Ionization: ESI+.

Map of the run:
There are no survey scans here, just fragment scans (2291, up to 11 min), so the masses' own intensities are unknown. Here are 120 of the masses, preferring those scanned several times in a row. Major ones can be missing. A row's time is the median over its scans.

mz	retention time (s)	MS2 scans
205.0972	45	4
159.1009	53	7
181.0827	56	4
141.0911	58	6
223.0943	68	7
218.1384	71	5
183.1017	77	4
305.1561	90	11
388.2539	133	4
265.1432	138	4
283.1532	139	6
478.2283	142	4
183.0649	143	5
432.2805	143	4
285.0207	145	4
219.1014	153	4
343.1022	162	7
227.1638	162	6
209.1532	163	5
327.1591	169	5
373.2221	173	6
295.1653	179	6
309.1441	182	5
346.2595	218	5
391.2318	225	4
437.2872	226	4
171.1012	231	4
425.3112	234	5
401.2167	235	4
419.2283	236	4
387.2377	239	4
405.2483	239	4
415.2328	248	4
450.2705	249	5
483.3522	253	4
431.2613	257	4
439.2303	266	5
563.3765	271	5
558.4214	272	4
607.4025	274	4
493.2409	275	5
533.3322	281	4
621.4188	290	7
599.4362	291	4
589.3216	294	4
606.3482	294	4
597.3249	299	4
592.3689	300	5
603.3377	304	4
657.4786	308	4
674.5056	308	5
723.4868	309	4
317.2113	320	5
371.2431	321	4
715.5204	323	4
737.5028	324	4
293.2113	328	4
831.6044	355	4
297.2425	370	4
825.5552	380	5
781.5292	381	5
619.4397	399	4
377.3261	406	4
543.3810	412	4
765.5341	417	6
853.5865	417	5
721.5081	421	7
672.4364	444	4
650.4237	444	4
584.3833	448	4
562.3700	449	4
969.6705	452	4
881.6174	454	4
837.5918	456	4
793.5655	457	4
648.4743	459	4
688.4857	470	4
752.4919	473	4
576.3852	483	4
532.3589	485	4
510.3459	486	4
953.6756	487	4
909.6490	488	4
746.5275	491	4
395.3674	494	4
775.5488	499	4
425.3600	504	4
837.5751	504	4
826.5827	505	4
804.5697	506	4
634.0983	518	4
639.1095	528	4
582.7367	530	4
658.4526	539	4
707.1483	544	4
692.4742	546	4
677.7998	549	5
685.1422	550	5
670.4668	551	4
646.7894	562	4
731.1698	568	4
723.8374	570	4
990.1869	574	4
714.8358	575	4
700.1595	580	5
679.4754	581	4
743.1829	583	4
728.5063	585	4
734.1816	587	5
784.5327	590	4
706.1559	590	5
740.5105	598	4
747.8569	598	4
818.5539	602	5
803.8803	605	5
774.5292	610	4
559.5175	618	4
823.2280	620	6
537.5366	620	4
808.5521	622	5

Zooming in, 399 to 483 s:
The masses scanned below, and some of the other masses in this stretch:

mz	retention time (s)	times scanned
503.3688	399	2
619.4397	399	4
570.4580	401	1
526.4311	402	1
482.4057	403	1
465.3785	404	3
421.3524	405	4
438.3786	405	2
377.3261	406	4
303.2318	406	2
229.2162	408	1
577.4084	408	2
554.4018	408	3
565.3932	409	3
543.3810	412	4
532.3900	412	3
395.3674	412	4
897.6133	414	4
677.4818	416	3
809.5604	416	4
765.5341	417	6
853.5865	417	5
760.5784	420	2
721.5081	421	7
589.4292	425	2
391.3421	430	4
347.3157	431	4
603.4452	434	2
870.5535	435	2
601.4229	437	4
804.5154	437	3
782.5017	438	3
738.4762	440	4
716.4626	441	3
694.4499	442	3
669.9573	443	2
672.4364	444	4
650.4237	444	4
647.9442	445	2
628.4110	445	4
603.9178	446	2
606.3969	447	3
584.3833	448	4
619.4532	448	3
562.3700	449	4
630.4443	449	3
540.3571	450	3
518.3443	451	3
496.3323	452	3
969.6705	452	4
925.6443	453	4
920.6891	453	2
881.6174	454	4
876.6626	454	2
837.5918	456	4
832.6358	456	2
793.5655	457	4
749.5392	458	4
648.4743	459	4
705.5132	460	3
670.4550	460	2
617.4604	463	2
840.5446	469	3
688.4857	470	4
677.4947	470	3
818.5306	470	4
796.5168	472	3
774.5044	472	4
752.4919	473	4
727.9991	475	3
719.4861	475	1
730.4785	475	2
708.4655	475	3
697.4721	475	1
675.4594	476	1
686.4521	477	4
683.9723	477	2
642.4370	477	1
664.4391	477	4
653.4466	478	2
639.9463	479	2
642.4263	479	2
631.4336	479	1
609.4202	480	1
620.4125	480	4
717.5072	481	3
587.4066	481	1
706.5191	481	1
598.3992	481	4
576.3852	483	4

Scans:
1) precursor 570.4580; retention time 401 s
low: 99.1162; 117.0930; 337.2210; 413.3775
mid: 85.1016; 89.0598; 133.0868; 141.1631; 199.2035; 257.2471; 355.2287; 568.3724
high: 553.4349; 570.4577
The ion is C29H64NO9+. This scan alone may not settle the call.

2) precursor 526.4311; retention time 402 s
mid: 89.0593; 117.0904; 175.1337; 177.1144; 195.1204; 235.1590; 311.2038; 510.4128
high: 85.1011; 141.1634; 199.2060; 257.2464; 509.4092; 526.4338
Fragments with one fitting formula: 141.1634 C10H21+, 89.0593 C4H9O2+, 85.1011 C6H13+. Possible markers: 89.0593 (polyethylene glycol unit).

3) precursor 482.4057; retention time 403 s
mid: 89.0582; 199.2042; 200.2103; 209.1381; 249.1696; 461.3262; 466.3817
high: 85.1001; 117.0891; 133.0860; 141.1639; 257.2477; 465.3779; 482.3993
Mass differences fit NH3 to 465.3779. Fragments with one fitting formula: 141.1639 C10H21+, 133.0860 C6H13O3+. Possible markers: 133.0860 (polyethylene glycol unit).

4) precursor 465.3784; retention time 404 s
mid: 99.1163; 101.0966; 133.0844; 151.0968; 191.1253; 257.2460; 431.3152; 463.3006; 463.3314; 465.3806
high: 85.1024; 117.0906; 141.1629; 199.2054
Likely formula C25H52O7 ([M+H]+, ion C25H53O7+).
Possible structures for C25H52O7 [M+H]+ (probability):
CCCCCCCCCCOCC(C)OCC(C)OCC(C)OCCOCCOCCO (in silico), p=0.14
none of these, p=0.86
Peak assignments:
99.1163 = C7H15+
101.0966 = C6H13O+
117.0906 = C6H13O2+
141.1629 = C10H21+
151.0968 = C6H15O4+
199.2054 = C13H27O+
257.2460 = C16H33O2+
465.3806 = C25H53O7+ precursor

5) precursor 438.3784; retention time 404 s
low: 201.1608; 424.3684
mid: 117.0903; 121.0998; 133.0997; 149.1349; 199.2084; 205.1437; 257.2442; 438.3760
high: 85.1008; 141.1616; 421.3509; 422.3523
Tentative composition C23H52NO6+. This ion alone may not settle the call.
Peak assignments:
85.1008 = C6H13+
117.0903 = C6H13O2+
205.1437 = C10H21O4+
421.3509 = C23H49O6+ loss of NH3
438.3760 = C23H52NO6+ precursor

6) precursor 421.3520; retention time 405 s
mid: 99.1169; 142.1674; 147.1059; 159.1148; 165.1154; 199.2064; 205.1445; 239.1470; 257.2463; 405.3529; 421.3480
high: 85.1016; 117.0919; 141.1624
Likely formula C23H48O6 ([M+H]+, ion C23H49O6+). This scan alone may not settle the call.
Peak assignments:
85.1016 = C6H13+
99.1169 = C7H15+
141.1624 = C10H21+
257.2463 = C16H33O2+ loss of C7H16O4
421.3480 = C23H49O6+ precursor

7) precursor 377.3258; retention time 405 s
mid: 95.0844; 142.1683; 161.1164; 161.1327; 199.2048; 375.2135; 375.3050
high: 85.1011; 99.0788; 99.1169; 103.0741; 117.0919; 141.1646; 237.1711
Tentative composition C21H45O5+. This scan alone may not settle the call.

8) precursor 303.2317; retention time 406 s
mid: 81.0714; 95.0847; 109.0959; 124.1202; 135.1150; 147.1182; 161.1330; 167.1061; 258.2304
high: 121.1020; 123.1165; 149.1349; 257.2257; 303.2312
The ion is C20H31O2+.

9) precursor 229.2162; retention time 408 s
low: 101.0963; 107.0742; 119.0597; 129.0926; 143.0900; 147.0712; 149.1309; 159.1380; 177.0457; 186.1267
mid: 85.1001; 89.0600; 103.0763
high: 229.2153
Likely formula C14H28O2 ([M+H]+, ion C14H29O2+).

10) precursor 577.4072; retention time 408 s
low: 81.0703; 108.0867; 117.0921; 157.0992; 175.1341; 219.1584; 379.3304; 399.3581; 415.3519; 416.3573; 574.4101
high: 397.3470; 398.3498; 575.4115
Likely formula C34H56O7 ([M+H]+, ion C34H57O7+). This scan alone may not settle the call.
Possible structures for C34H56O7 [M+H]+ (probability):
CC(C)C(C)CCC(C)C1CCC2C3CC=C4CC(OC5OC(CO)C(O)C(O)C5O)CCC4(C)C3C(=O)CC12C, p=0.09
CC1CCC2(CC3CC4C5CCC6CC(OC7OC(CO)C(O)C(O)C7O)CCC6(C)C5CCC4(C)C3C2C)OC1, p=0.06
CC(=O)OCC12CCC3C(CC(OC(C)=O)C4(O)CC(OC(C)=O)CCC34C)C1CCC2C(C)CCC(C)C(C)C, p=0.03
none of these, p=0.82
Peak assignments:
397.3470 = C28H45O+ loss of C6H12O6

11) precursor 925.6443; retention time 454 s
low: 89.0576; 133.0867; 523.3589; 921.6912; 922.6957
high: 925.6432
Tentative composition C46H94NaO16+. This ion alone may not settle the call.

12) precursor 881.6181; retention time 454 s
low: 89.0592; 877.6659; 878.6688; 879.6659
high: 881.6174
Tentative composition C44H90NaO15+. This ion alone may not settle the call.

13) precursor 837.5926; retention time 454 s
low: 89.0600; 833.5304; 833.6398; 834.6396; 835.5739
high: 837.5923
Tentative composition C42H86NaO14+. This ion alone may not settle the call.

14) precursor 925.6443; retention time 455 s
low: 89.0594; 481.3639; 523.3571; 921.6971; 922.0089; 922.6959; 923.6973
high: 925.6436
Tentative composition C46H94NaO16+. This ion alone may not settle the call.

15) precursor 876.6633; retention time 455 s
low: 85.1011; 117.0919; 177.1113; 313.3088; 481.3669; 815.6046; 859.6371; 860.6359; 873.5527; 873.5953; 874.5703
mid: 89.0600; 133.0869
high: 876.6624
Likely formula C44H90O15 ([M+NH4]+, ion C44H94NO15+).

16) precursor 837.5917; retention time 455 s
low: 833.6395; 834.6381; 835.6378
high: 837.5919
Tentative composition C42H86NaO14+. This ion alone may not settle the call.

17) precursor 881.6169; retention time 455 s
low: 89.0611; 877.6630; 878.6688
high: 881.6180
Appears at about the same time as scan 15, and together they fit one molecule, C44H90O15, as [M+NH4]+ there and [M+Na]+ here. So this ion is probably C44H90NaO15+.

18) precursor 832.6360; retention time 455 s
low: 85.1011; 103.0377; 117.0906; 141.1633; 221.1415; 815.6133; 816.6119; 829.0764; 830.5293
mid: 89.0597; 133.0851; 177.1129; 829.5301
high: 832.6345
Tentative composition C42H90NO14+. This scan alone may not settle the call.
Possible structures for C42H86O14 [M+NH4]+ (probability):
CCCCCCCCCCCCCCCCOCCOCCOCCOCCOCCOCCOCCOCCOCCOCCOCCOCCOCCO, p=0.27
none of these, p=0.73
Peak assignments:
85.1011 = C6H13+
89.0597 = C4H9O2+
103.0377 = C4H7O3+
117.0906 = C6H13O2+
133.0851 = C6H13O3+
141.1633 = C10H21+
832.6345 = C42H90NO14+ precursor

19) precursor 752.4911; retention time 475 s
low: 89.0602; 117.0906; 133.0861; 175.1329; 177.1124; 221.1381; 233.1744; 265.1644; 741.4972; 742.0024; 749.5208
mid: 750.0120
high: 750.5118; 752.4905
Fragments with one fitting formula: 133.0861 C6H13O3+, 117.0906 C6H13O2+.

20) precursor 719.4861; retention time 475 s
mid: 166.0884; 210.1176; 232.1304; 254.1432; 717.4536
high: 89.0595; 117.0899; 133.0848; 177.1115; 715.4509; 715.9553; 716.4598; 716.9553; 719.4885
Fragments with one fitting formula: 89.0595 C4H9O2+. Possible markers: 89.0595 (polyethylene glycol unit).

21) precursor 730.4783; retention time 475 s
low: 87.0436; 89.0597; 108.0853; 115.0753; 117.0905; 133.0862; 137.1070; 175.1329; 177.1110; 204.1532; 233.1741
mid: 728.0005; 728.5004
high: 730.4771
Fragments with one fitting formula: 137.1070 C8H13N2+, 133.0862 C6H13O3+, 115.0753 C6H11O2+, 89.0597 C4H9O2+, 87.0436 C4H7O2+.

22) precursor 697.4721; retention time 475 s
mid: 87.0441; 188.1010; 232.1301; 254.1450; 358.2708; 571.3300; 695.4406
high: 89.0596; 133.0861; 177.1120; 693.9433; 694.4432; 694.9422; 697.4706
Fragments with one fitting formula: 133.0861 C6H13O3+, 89.0596 C4H9O2+, 87.0441 C4H7O2+. Possible markers: 133.0861 (polyethylene glycol unit), 89.0596 (polyethylene glycol unit).

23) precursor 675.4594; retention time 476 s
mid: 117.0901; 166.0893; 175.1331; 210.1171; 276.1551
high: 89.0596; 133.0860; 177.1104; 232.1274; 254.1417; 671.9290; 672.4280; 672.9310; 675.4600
Fragments with one fitting formula: 133.0860 C6H13O3+, 89.0596 C4H9O2+. Possible markers: 133.0860 (polyethylene glycol unit), 89.0596 (polyethylene glycol unit).

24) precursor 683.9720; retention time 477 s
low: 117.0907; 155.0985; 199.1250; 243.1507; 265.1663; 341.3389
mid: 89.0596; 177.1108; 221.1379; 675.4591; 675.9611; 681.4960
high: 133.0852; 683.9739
Fragments with one fitting formula: 117.0907 C6H13O2+, 89.0596 C4H9O2+. Possible markers: 89.0596 (polyethylene glycol unit).

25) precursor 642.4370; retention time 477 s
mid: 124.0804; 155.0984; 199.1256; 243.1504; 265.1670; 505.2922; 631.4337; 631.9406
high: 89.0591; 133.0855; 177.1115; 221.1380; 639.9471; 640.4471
Fragments with one fitting formula: 133.0855 C6H13O3+, 89.0591 C4H9O2+. Possible markers: 133.0855 (polyethylene glycol unit), 89.0591 (polyethylene glycol unit).

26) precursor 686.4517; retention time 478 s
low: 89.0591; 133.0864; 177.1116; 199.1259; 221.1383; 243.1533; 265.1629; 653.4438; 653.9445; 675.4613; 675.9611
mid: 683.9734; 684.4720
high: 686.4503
Fragments with one fitting formula: 89.0591 C4H9O2+. Possible markers: 89.0591 (polyethylene glycol unit).

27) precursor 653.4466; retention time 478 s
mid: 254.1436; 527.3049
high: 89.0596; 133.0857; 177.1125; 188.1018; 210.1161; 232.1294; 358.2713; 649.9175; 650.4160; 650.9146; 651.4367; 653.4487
Fragments with one fitting formula: 133.0857 C6H13O3+, 89.0596 C4H9O2+. Possible markers: 133.0857 (polyethylene glycol unit), 89.0596 (polyethylene glycol unit).

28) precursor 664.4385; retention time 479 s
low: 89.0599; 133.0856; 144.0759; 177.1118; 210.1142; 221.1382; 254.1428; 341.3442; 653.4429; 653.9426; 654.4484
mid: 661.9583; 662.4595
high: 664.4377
Fragments with one fitting formula: 144.0759 C5H10N3O2+, 133.0856 C6H13O3+, 89.0599 C4H9O2+. Possible markers: 133.0856 (polyethylene glycol unit), 89.0599 (polyethylene glycol unit).

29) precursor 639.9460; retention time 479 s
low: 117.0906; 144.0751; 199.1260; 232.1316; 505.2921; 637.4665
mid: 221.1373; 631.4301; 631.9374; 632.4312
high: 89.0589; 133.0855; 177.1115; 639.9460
Fragments with one fitting formula: 133.0855 C6H13O3+, 117.0906 C6H13O2+, 89.0589 C4H9O2+. Possible markers: 133.0855 (polyethylene glycol unit), 89.0589 (polyethylene glycol unit).

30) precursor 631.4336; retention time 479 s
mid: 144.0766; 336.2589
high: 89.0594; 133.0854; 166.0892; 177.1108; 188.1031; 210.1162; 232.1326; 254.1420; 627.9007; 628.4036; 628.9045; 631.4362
Fragments with one fitting formula: 133.0854 C6H13O3+, 89.0594 C4H9O2+. Possible markers: 133.0854 (polyethylene glycol unit), 89.0594 (polyethylene glycol unit).

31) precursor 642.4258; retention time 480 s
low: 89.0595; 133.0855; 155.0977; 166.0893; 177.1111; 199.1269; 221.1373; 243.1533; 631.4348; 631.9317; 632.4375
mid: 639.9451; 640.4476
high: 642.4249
Fragments with one fitting formula: 133.0855 C6H13O3+, 89.0595 C4H9O2+. Possible markers: 133.0855 (polyethylene glycol unit), 89.0595 (polyethylene glycol unit).

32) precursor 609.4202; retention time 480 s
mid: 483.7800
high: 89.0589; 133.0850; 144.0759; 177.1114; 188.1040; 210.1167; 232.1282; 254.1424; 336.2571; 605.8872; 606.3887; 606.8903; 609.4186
Fragments with one fitting formula: 144.0759 C5H10N3O2+, 89.0589 C4H9O2+. Possible markers: 89.0589 (polyethylene glycol unit).

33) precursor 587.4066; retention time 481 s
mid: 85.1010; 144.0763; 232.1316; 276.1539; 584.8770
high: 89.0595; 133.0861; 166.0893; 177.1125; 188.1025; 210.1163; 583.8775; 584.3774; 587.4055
Fragments with one fitting formula: 144.0763 C5H10N3O2+, 133.0861 C6H13O3+, 89.0595 C4H9O2+, 85.1010 C6H13+. Possible markers: 133.0861 (polyethylene glycol unit), 89.0595 (polyethylene glycol unit).

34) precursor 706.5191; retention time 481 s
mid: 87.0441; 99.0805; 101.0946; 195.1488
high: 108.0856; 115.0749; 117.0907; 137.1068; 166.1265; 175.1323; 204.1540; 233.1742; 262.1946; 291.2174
Fragments with one fitting formula: 137.1068 C8H13N2+, 117.0907 C6H13O2+, 115.0749 C6H11O2+, 99.0805 C6H11O+, 87.0441 C4H7O2+.

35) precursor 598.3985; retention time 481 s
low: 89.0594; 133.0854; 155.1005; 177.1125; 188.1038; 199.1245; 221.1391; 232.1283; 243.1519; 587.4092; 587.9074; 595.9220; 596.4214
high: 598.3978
Fragments with one fitting formula: 133.0854 C6H13O3+, 89.0594 C4H9O2+. Possible markers: 133.0854 (polyethylene glycol unit), 89.0594 (polyethylene glycol unit).

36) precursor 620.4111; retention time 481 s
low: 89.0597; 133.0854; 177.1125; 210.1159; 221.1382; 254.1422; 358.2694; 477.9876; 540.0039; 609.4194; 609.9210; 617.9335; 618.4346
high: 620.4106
Fragments with one fitting formula: 133.0854 C6H13O3+, 89.0597 C4H9O2+. Possible markers: 133.0854 (polyethylene glycol unit), 89.0597 (polyethylene glycol unit).

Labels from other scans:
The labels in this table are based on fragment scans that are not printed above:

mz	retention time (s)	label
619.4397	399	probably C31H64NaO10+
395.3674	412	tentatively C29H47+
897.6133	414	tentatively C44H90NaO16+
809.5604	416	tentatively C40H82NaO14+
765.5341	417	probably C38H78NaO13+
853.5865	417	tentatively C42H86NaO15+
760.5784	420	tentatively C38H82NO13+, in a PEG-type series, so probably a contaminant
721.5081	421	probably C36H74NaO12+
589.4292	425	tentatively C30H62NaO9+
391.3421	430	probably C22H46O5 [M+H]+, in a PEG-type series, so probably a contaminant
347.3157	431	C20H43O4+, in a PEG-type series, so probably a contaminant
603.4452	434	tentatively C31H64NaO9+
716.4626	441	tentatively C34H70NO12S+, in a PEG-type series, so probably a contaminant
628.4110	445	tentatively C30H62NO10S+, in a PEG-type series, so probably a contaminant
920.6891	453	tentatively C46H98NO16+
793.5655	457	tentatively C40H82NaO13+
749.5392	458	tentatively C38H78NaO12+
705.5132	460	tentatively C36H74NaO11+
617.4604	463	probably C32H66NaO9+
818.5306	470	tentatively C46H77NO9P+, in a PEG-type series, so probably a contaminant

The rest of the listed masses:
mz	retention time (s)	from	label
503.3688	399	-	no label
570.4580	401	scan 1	probably C29H64NO9+, in a PEG-type series, so probably a contaminant
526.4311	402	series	likely an ethoxylated polymer, one of a series with steps of C2H4O
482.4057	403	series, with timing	probably [M+NH4]+ of the molecule that gives 465.3785 (C25H52O7)
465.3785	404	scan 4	probably C25H52O7 [M+H]+
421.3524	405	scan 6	probably C23H48O6 [M+H]+
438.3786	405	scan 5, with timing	probably [M+NH4]+ of the molecule that gives 421.3524 (C23H48O6)
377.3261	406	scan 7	tentatively C21H45O5+
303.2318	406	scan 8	probably C20H31O2+
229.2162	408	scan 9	probably C14H28O2 [M+H]+
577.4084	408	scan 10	probably C34H56O7 [M+H]+
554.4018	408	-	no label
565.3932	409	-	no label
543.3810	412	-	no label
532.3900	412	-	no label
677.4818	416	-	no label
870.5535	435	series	likely an ethoxylated polymer, one of a series with steps of C2H4O
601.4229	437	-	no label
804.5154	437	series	likely an ethoxylated polymer, one of a series with steps of C2H4O
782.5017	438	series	likely an ethoxylated polymer, one of a series with steps of C2H4O
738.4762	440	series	likely an ethoxylated polymer, one of a series with steps of C2H4O
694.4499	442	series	likely an ethoxylated polymer, one of a series with steps of C2H4O
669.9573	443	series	likely an ethoxylated polymer, one of a series with steps of C2H4O
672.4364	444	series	likely an ethoxylated polymer, one of a series with steps of C2H4O
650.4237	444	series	likely an ethoxylated polymer, one of a series with steps of C2H4O
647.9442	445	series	likely an ethoxylated polymer, one of a series with steps of C2H4O
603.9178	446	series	likely an ethoxylated polymer, one of a series with steps of C2H4O
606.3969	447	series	likely an ethoxylated polymer, one of a series with steps of C2H4O
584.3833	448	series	likely an ethoxylated polymer, one of a series with steps of C2H4O
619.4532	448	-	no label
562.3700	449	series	likely an ethoxylated polymer, one of a series with steps of C2H4O
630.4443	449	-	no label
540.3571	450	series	likely an ethoxylated polymer, one of a series with steps of C2H4O
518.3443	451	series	likely an ethoxylated polymer, one of a series with steps of C2H4O
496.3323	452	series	likely an ethoxylated polymer, one of a series with steps of C2H4O
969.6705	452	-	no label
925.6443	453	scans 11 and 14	tentatively C46H94NaO16+
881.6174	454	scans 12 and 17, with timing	probably [M+Na]+ of the molecule that gives 876.6626 (C44H90O15)
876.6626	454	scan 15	probably C44H90O15 [M+NH4]+
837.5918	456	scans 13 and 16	tentatively C42H86NaO14+
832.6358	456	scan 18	tentatively C42H90NO14+
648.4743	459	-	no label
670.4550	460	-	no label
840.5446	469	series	likely an ethoxylated polymer, one of a series with steps of C2H4O
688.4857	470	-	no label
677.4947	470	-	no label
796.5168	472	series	likely an ethoxylated polymer, one of a series with steps of C2H4O
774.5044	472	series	likely an ethoxylated polymer, one of a series with steps of C2H4O
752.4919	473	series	likely an ethoxylated polymer, one of a series with steps of C2H4O
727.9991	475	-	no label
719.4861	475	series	likely an ethoxylated polymer, one of a series with steps of C2H4O
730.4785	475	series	likely an ethoxylated polymer, one of a series with steps of C2H4O
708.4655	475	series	likely an ethoxylated polymer, one of a series with steps of C2H4O
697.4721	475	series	likely an ethoxylated polymer, one of a series with steps of C2H4O
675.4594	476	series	likely an ethoxylated polymer, one of a series with steps of C2H4O
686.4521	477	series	likely an ethoxylated polymer, one of a series with steps of C2H4O
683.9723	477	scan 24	no label
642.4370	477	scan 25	no label
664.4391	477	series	likely an ethoxylated polymer, one of a series with steps of C2H4O
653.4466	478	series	likely an ethoxylated polymer, one of a series with steps of C2H4O
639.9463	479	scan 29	no label
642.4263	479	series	likely an ethoxylated polymer, one of a series with steps of C2H4O
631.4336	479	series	likely an ethoxylated polymer, one of a series with steps of C2H4O
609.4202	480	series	likely an ethoxylated polymer, one of a series with steps of C2H4O
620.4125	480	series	likely an ethoxylated polymer, one of a series with steps of C2H4O
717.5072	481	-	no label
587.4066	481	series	likely an ethoxylated polymer, one of a series with steps of C2H4O
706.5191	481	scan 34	no label
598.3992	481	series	likely an ethoxylated polymer, one of a series with steps of C2H4O
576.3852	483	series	likely an ethoxylated polymer, one of a series with steps of C2H4O

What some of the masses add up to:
- At 404 s, 2 masses probably come from one molecule, C25H52O7: 465.3785 [M+H]+ and 482.4057 [M+NH4]+.
- At 405 s, 2 masses probably come from one molecule, C23H48O6: 421.3524 [M+H]+ and 438.3786 [M+NH4]+.
- At 454 s, 2 masses probably come from one molecule, C44H90O15: 876.6626 [M+NH4]+ and 881.6174 [M+Na]+.